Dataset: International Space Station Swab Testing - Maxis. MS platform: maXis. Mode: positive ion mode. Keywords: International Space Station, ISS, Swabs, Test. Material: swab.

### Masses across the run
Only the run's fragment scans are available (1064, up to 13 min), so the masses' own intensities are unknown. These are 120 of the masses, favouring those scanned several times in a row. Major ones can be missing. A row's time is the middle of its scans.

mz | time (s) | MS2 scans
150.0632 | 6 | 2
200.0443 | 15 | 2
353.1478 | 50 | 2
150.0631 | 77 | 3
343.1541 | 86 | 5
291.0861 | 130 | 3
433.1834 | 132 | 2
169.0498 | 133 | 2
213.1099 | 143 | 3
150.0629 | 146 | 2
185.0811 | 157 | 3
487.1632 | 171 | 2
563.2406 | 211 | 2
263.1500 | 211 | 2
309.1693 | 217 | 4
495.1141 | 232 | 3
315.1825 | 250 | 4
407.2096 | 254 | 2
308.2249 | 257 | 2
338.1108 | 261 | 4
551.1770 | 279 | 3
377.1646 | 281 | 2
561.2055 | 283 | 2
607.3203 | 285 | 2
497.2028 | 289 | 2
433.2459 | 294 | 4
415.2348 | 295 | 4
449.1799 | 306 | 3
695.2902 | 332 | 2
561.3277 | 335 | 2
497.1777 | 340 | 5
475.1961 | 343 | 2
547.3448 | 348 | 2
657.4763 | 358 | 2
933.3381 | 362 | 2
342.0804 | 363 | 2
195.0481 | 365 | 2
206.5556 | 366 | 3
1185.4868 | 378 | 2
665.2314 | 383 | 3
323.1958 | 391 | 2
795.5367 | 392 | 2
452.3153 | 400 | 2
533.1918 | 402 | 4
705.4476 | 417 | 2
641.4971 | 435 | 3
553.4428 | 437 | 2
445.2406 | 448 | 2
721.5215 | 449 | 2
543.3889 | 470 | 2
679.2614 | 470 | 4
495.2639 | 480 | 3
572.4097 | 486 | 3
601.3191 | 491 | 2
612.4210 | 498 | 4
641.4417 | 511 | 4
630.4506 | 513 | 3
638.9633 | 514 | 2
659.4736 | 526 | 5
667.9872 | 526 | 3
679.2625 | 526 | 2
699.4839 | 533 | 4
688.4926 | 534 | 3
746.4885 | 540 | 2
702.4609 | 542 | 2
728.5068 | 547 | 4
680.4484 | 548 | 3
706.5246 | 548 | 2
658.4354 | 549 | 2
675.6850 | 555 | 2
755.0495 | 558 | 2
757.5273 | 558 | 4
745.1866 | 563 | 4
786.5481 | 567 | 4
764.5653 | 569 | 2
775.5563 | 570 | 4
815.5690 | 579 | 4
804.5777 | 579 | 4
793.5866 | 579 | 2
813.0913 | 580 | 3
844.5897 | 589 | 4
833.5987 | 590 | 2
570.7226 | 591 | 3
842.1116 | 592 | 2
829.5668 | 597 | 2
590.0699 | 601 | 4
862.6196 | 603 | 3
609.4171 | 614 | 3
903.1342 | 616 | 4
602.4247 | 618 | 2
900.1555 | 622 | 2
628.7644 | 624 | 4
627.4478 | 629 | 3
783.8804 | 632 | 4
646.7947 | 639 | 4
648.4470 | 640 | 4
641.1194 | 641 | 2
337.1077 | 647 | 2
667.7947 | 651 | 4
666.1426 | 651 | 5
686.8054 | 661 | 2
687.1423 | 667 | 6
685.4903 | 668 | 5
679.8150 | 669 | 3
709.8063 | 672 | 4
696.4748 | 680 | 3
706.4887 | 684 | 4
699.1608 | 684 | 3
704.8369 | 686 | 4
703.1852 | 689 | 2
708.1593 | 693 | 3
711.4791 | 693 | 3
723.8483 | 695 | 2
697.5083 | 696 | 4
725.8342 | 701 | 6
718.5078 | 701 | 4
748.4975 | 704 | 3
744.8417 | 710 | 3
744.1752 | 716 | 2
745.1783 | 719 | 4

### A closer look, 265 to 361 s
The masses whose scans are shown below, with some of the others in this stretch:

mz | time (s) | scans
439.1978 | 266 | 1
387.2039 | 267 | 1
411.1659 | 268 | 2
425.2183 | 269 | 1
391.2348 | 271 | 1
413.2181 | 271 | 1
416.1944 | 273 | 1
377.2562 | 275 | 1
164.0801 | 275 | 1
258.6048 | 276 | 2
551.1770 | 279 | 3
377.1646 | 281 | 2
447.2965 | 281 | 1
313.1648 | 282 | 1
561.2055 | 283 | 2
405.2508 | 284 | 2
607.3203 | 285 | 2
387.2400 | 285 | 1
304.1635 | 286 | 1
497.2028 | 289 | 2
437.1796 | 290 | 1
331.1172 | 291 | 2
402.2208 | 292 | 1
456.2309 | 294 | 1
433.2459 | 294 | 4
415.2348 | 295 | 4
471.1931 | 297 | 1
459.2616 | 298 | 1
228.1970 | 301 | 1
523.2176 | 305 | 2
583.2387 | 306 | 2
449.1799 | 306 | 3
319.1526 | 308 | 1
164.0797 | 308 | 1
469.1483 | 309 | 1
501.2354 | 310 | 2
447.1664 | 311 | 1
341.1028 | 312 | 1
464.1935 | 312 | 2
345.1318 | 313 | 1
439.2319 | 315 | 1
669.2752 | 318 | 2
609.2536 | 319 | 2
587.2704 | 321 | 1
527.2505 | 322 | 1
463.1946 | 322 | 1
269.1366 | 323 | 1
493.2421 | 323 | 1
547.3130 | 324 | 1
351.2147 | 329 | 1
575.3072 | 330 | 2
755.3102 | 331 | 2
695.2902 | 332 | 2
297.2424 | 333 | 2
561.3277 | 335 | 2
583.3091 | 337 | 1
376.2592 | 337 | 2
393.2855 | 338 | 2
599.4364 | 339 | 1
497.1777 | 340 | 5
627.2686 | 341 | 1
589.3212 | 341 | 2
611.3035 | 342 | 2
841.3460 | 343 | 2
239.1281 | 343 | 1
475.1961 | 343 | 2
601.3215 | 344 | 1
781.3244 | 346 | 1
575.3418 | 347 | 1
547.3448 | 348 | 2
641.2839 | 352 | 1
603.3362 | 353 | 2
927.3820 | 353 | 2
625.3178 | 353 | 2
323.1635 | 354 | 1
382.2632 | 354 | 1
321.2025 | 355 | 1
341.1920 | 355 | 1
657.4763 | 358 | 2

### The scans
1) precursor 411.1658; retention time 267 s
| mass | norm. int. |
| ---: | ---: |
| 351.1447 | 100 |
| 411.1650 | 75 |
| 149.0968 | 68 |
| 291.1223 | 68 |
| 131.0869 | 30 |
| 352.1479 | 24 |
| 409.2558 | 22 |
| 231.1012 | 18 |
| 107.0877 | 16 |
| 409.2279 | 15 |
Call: Peaks explained: 231.1012 C12H16NaO3+, 149.0968 C10H13O+, 131.0869 C10H11+. Likely formula C18H28O9 ([M+Na]+, ion C18H28NaO9+).

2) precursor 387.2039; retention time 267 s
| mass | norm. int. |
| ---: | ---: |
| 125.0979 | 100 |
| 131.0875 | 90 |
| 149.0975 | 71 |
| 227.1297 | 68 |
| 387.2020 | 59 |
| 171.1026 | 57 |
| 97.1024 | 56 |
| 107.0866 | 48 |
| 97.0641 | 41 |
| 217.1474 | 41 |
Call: Low-mass fragments fit 107.0866 C8H11+, 97.1024 C7H13+.

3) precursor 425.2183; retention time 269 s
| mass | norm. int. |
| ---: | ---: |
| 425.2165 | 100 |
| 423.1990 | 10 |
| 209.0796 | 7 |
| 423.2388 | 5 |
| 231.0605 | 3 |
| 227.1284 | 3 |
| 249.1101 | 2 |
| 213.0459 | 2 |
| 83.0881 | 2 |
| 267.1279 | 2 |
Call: Not annotated.

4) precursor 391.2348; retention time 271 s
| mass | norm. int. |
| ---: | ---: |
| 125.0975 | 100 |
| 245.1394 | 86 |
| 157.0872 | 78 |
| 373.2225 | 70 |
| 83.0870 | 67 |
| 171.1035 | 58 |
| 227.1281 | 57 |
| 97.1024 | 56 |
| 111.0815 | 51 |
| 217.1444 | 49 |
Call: Ion formula probably C19H35O8+.

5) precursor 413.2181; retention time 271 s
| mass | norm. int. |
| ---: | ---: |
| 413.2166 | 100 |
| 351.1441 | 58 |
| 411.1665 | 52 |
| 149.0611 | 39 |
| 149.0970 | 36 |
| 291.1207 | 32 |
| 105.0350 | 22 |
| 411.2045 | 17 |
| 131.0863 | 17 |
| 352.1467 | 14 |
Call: Ion formula probably C19H34NaO8+.

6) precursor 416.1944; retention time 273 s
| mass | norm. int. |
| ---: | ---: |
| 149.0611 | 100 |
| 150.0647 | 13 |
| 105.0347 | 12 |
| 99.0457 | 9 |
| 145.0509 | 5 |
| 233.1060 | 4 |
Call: Likely formula C19H26O9 ([M+NH4]+, ion C19H30NO9+). Class: Benzene and substituted derivatives.
Possible structures for C19H26O9 [M+NH4]+ (probability):
O=C(O)CCC(=O)OCCOCCOCCOCCOC(=O)c1ccccc1 (in silico): 0.21
other: 0.79

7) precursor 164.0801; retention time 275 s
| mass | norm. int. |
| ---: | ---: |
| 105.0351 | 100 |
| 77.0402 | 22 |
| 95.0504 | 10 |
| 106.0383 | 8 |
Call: Candidate ion formulas, none certain: C8H10N3O+ 0.47.

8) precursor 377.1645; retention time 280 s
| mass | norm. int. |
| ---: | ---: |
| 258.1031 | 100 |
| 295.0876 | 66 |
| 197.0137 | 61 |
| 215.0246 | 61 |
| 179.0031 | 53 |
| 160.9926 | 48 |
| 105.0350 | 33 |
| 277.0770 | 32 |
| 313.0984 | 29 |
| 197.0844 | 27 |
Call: Candidate ion formulas, none certain: C18H25N4O3S+ 0.15.

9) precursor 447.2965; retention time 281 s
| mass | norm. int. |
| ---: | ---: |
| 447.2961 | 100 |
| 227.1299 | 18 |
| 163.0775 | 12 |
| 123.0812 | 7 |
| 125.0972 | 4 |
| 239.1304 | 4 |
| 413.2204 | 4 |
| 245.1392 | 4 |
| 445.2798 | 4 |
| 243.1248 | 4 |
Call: Unassigned.

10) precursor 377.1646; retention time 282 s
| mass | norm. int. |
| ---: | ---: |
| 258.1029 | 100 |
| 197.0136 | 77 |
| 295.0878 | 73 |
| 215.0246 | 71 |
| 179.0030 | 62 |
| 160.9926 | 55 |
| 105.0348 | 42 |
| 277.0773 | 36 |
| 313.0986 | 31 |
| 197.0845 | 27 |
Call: Candidate ion formulas, none certain: C18H25N4O3S+ 0.17.

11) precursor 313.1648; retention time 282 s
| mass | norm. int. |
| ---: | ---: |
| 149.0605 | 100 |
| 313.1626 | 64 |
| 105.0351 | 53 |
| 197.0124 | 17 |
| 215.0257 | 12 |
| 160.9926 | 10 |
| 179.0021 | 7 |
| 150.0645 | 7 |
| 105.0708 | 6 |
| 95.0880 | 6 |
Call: Candidate ion formulas, none certain: C16H25O6+ 0.50.

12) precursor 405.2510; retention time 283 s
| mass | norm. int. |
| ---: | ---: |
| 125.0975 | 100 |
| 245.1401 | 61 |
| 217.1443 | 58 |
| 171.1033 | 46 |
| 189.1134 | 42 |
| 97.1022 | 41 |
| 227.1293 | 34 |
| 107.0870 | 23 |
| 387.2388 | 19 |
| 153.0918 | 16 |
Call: Ion formula probably C20H37O8+.

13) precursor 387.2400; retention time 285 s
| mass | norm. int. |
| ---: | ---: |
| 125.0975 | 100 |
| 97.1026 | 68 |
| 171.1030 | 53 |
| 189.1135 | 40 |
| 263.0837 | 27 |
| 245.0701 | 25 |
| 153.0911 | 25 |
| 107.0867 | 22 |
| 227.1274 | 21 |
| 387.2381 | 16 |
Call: Assigned ions: 125.0975 C8H13O+, 97.1026 C7H13+. Ion formula C20H35O7+; adduct and structure open.

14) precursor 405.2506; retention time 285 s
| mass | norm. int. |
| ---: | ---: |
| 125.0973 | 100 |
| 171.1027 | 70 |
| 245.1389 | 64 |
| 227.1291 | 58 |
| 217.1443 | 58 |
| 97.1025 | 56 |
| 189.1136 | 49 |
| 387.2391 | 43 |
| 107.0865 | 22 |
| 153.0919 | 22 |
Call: Fragment formulas: 245.1389 C12H21O5+, 171.1027 C9H15O3+, 125.0973 C8H13O+. Ion formula probably C20H37O8+.

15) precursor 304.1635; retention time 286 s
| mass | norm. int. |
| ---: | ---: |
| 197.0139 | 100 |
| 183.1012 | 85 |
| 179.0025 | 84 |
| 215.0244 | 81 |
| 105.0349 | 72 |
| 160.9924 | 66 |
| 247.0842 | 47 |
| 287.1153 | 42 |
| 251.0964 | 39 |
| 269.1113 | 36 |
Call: Unassigned.

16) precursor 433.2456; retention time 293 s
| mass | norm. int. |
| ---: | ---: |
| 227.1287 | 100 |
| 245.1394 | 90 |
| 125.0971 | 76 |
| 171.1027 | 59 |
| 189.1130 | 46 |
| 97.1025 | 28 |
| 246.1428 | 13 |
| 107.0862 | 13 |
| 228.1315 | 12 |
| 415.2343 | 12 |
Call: Ion formula probably C21H37O9+.

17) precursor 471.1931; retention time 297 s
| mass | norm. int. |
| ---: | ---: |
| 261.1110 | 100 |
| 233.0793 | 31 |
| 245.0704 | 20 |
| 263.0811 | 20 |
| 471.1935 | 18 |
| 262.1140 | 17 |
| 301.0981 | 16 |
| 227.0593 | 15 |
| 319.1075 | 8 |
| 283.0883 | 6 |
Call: Candidate ion formulas, none certain: C25H31N2O5S+ 0.08.

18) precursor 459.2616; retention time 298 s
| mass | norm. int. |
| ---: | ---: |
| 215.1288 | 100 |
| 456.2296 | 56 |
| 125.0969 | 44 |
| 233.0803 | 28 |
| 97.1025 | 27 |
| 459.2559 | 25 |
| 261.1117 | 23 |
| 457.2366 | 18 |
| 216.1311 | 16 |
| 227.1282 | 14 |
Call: Low-mass fragments fit 97.1025 C7H13+.

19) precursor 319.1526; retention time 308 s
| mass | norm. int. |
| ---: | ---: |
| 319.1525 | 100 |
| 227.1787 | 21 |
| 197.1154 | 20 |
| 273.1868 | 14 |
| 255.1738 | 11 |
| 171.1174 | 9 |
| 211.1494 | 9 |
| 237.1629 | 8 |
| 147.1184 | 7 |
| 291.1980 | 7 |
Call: No annotation.

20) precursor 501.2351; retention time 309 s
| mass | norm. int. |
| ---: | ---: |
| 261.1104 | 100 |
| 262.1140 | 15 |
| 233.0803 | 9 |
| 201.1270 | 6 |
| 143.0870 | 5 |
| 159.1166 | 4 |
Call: Ion formula probably C24H37O11+. This ion alone may not settle the call.

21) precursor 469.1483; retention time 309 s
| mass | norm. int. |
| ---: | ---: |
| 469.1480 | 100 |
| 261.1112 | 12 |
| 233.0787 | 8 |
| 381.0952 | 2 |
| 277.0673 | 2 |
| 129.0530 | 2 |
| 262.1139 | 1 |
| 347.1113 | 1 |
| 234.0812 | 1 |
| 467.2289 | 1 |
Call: Likely formula C23H26O9 ([M+Na]+, ion C23H26NaO9+). Class: Benzene and substituted derivatives. This ion alone may not settle the call.

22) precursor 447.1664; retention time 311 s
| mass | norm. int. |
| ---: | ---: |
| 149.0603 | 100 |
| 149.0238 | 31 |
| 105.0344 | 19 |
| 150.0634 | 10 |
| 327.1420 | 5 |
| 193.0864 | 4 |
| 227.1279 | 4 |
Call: Comes out with scan 21, and together they fit one molecule, C23H26O9, as [M+Na]+ there and [M+H]+ here. That would make the ion C23H27O9+.

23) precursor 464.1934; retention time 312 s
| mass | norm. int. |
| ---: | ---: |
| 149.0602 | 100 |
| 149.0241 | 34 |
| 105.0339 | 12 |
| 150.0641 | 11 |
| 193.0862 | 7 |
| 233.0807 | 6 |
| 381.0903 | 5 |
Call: Elutes with scan 21, and together they fit one molecule, C23H26O9, as [M+Na]+ there and [M+NH4]+ here. So this ion is probably C23H30NO9+.
Possible structures for C23H26O9 [M+NH4]+ (probability):
O=C(OCCOCCOC(=O)c1ccccc1C(=O)OCCOCCO)c1ccccc1 (in silico): 0.23
other: 0.77

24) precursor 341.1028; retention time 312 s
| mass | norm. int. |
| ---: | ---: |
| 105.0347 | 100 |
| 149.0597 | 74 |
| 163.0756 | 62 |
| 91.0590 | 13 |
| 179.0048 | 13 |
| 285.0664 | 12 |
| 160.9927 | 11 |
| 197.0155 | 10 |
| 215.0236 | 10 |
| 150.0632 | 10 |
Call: Unknown.

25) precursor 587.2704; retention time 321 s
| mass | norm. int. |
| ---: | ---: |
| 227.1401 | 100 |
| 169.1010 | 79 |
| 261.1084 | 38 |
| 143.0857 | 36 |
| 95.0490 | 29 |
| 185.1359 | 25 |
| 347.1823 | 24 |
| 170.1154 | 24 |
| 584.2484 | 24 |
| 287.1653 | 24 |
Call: Likely formula C28H42O13 ([M+H]+, ion C28H43O13+). This ion alone may not settle the call.

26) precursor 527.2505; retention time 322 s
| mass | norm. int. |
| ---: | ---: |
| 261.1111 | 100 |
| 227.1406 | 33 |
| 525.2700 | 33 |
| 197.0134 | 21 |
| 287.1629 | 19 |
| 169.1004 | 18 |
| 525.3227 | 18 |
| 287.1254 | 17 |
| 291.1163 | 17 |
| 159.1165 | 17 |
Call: No confident match or formula.

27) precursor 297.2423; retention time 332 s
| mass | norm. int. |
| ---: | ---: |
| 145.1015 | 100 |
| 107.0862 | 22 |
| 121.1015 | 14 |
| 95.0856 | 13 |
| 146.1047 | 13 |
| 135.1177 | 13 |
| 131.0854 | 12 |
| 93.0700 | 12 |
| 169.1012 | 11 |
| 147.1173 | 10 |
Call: Ion formula probably C18H33O3+. A better scan would help confirm this.

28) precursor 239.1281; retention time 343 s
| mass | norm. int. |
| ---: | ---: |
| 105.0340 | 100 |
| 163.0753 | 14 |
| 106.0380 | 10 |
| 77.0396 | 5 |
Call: Peaks explained: 163.0753 C10H11O2+, 105.0340 C7H5O+. Likely formula C13H18O4 ([M+H]+, ion C13H19O4+). Class: Benzene and substituted derivatives.
Possible structures for C13H18O4 [M+H]+ (probability):
1-(2-hydroxypropoxy)propan-2-yl benzoate, CC(O)COCC(C)OC(=O)c1ccccc1: 0.12
3-(3-hydroxypropoxy)propyl benzoate, O=C(OCCCOCCCO)c1ccccc1: 0.09
2-(2-hydroxypropoxy)propyl benzoate, CC(O)COC(C)COC(=O)c1ccccc1: 0.08
1-(1-hydroxypropan-2-yloxy)propan-2-yl benzoate, CC(CO)OCC(C)OC(=O)c1ccccc1: 0.05
2-(1-hydroxypropan-2-yloxy)propyl benzoate, CC(CO)OC(C)COC(=O)c1ccccc1: 0.04
other: 0.62

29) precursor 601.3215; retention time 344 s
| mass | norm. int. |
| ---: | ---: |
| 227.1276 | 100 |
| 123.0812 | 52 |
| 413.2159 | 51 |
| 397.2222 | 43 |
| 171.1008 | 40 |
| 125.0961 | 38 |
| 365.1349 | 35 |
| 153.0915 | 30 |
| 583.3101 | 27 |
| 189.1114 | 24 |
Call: Assigned ions: 413.2159 C21H33O8+, 227.1276 C12H19O4+, 123.0812 C8H11O+. Likely formula C30H48O12 ([M+H]+, ion C30H49O12+).

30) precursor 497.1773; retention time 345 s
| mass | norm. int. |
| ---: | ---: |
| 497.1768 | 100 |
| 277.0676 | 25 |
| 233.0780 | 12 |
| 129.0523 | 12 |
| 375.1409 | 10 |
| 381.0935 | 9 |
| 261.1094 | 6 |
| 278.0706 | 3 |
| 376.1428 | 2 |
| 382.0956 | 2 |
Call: Peaks explained: 277.0676 C12H14NaO6+, 233.0780 C11H14NaO4+. Likely formula C25H30O9 ([M+Na]+, ion C25H30NaO9+). Class: Benzene and substituted derivatives.

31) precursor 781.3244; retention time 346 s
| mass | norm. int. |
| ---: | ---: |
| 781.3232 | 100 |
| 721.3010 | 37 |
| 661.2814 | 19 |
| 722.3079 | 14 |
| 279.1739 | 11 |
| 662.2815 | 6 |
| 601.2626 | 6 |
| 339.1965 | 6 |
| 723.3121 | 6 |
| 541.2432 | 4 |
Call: Likely formula C36H54O17 ([M+Na]+, ion C36H54NaO17+).

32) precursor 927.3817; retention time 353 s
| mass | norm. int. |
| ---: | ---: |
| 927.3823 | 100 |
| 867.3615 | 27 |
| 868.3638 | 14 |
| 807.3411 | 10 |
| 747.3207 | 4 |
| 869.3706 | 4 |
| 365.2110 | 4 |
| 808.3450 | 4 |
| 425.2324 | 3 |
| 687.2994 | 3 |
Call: Mass differences fit C2H4O2 to 867.3615, C6H12O6 to 747.3207.

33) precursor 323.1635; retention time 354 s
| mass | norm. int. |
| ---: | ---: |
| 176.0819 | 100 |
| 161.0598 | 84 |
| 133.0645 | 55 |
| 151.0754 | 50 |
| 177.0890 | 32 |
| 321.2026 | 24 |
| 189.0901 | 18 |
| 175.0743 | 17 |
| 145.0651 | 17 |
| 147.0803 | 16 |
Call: Ion formula C21H23O3+; adduct and structure open.

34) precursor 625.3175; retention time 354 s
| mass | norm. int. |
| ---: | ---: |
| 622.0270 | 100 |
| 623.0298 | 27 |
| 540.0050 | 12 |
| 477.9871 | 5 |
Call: Ion formula probably C30H50NaO12+. This ion alone may not settle the call. Much of the strong signal is not assigned to this ion.

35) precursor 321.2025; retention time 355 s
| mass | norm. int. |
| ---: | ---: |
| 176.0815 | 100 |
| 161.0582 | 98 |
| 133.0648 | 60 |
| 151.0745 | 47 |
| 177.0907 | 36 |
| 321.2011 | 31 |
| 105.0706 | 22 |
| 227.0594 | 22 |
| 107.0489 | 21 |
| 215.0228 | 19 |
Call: Ion formula probably C14H29N2O6+. The call may need more than this one scan.

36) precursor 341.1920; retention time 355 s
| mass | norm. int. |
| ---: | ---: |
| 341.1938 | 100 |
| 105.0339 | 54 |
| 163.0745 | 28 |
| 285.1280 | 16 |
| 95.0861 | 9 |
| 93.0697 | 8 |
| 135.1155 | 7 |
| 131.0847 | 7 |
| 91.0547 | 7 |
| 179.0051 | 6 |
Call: Mass differences fit C4H8 to 285.1280.

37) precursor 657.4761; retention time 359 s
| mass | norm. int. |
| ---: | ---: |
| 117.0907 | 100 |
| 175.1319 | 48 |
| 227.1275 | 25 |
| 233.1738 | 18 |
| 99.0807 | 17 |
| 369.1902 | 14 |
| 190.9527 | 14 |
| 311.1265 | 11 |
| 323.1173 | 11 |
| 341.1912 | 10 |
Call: Likely PPG (11), CC(O)COC(C)COC(C)COC(C)COC(C)COC(C)COC(C)COC(C)COC(C)COC(C)COC(C)CO (C33H68O12, [M+H]+). Class: Organooxygen compounds. A better scan would help confirm this.
Possible structures for C33H68O12 [M+H]+ (probability):
PPG (11), CC(O)COC(C)COC(C)COC(C)COC(C)COC(C)COC(C)COC(C)COC(C)COC(C)COC(C)CO: 0.75
other: 0.25

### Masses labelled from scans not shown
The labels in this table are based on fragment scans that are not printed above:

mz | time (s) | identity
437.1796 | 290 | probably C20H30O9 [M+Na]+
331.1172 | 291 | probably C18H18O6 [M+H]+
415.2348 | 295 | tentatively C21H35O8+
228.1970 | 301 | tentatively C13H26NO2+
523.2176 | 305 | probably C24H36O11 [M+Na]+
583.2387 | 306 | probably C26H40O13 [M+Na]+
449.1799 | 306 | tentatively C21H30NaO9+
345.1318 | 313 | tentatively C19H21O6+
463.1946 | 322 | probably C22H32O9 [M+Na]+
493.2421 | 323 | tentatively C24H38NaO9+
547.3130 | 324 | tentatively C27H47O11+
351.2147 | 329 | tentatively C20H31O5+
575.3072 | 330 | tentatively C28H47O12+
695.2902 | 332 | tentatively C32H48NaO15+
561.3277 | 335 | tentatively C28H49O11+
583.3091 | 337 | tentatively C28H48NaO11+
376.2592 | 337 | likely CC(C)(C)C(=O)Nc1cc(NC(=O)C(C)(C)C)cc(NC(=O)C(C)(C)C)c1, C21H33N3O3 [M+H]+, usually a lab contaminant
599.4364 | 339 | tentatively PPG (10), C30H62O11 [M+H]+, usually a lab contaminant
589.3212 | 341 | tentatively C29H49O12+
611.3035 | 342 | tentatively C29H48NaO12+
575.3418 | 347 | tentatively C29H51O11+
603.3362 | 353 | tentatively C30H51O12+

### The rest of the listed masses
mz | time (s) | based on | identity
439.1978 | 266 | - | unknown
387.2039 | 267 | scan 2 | unknown
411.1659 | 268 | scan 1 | probably C18H28O9 [M+Na]+
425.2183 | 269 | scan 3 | unknown
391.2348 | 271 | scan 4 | tentatively C19H35O8+
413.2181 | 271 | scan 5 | tentatively C19H34NaO8+
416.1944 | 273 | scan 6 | probably C19H26O9 [M+NH4]+
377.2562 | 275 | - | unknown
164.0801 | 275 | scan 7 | unknown
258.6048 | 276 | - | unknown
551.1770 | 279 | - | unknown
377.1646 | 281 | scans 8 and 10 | unknown
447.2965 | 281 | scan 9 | unknown
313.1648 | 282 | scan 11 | unknown
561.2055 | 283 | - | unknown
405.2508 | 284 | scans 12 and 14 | tentatively C20H37O8+
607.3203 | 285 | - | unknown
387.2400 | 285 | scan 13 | C20H35O7+
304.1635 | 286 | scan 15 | unknown
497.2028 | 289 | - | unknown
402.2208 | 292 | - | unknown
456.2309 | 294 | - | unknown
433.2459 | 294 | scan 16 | tentatively C21H37O9+
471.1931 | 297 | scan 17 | unknown
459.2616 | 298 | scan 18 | unknown
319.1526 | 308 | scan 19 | unknown
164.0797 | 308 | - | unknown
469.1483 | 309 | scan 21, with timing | probably [M+Na]+ of the molecule that gives 464.1935 (C23H26O9)
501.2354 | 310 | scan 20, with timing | probably [M+H]+ of the molecule that gives 523.2176 (C24H36O11)
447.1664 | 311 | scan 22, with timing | probably [M+H]+ of the molecule that gives 464.1935 (C23H26O9)
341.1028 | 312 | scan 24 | unknown
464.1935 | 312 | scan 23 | probably C23H26O9 [M+NH4]+
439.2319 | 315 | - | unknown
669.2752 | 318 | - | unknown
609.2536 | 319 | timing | probably [M+Na]+ of the molecule that gives 587.2704 (C28H42O13)
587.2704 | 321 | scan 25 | probably C28H42O13 [M+H]+
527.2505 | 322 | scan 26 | unknown
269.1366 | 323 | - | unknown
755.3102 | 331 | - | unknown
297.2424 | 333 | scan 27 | tentatively C18H33O3+
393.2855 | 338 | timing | probably [M+NH4]+ of the molecule that gives 376.2592 (C21H33N3O3), usually a lab contaminant
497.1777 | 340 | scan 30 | probably C25H30O9 [M+Na]+
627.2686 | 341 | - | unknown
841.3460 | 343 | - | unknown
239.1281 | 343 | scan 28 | probably C13H18O4 [M+H]+
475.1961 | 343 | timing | probably [M+H]+ of the molecule that gives 497.1777 (C25H30O9)
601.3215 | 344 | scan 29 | probably C30H48O12 [M+H]+
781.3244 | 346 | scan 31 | probably C36H54O17 [M+Na]+
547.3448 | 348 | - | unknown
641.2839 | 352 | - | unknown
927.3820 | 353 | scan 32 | unknown
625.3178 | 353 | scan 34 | tentatively C30H50NaO12+ (the spectrum may be mixed)
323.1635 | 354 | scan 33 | C21H23O3+
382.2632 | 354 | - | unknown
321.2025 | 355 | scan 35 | tentatively C14H29N2O6+
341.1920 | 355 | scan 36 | unknown
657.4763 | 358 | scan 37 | likely PPG (11), C33H68O12 [M+H]+, usually a lab contaminant

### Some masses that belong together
- At 305 s, 2 masses probably come from one molecule, C24H36O11: 523.2176 [M+Na]+ and 501.2354 [M+H]+.
- At 312 s, 3 masses probably come from one molecule, C23H26O9: 464.1935 [M+NH4]+, 447.1664 [M+H]+ and 469.1483 [M+Na]+.
- At 321 s, 2 masses probably come from one molecule, C28H42O13: 587.2704 [M+H]+ and 609.2536 [M+Na]+.
- At 337 s, 2 masses probably come from one molecule, likely CC(C)(C)C(=O)Nc1cc(NC(=O)C(C)(C)C)cc(NC(=O)C(C)(C)C)c1 (C21H33N3O3), usually a lab contaminant: 376.2592 [M+H]+ and 393.2855 [M+NH4]+.
- At 340 s, 2 masses probably come from one molecule, C25H30O9: 497.1777 [M+Na]+ and 475.1961 [M+H]+.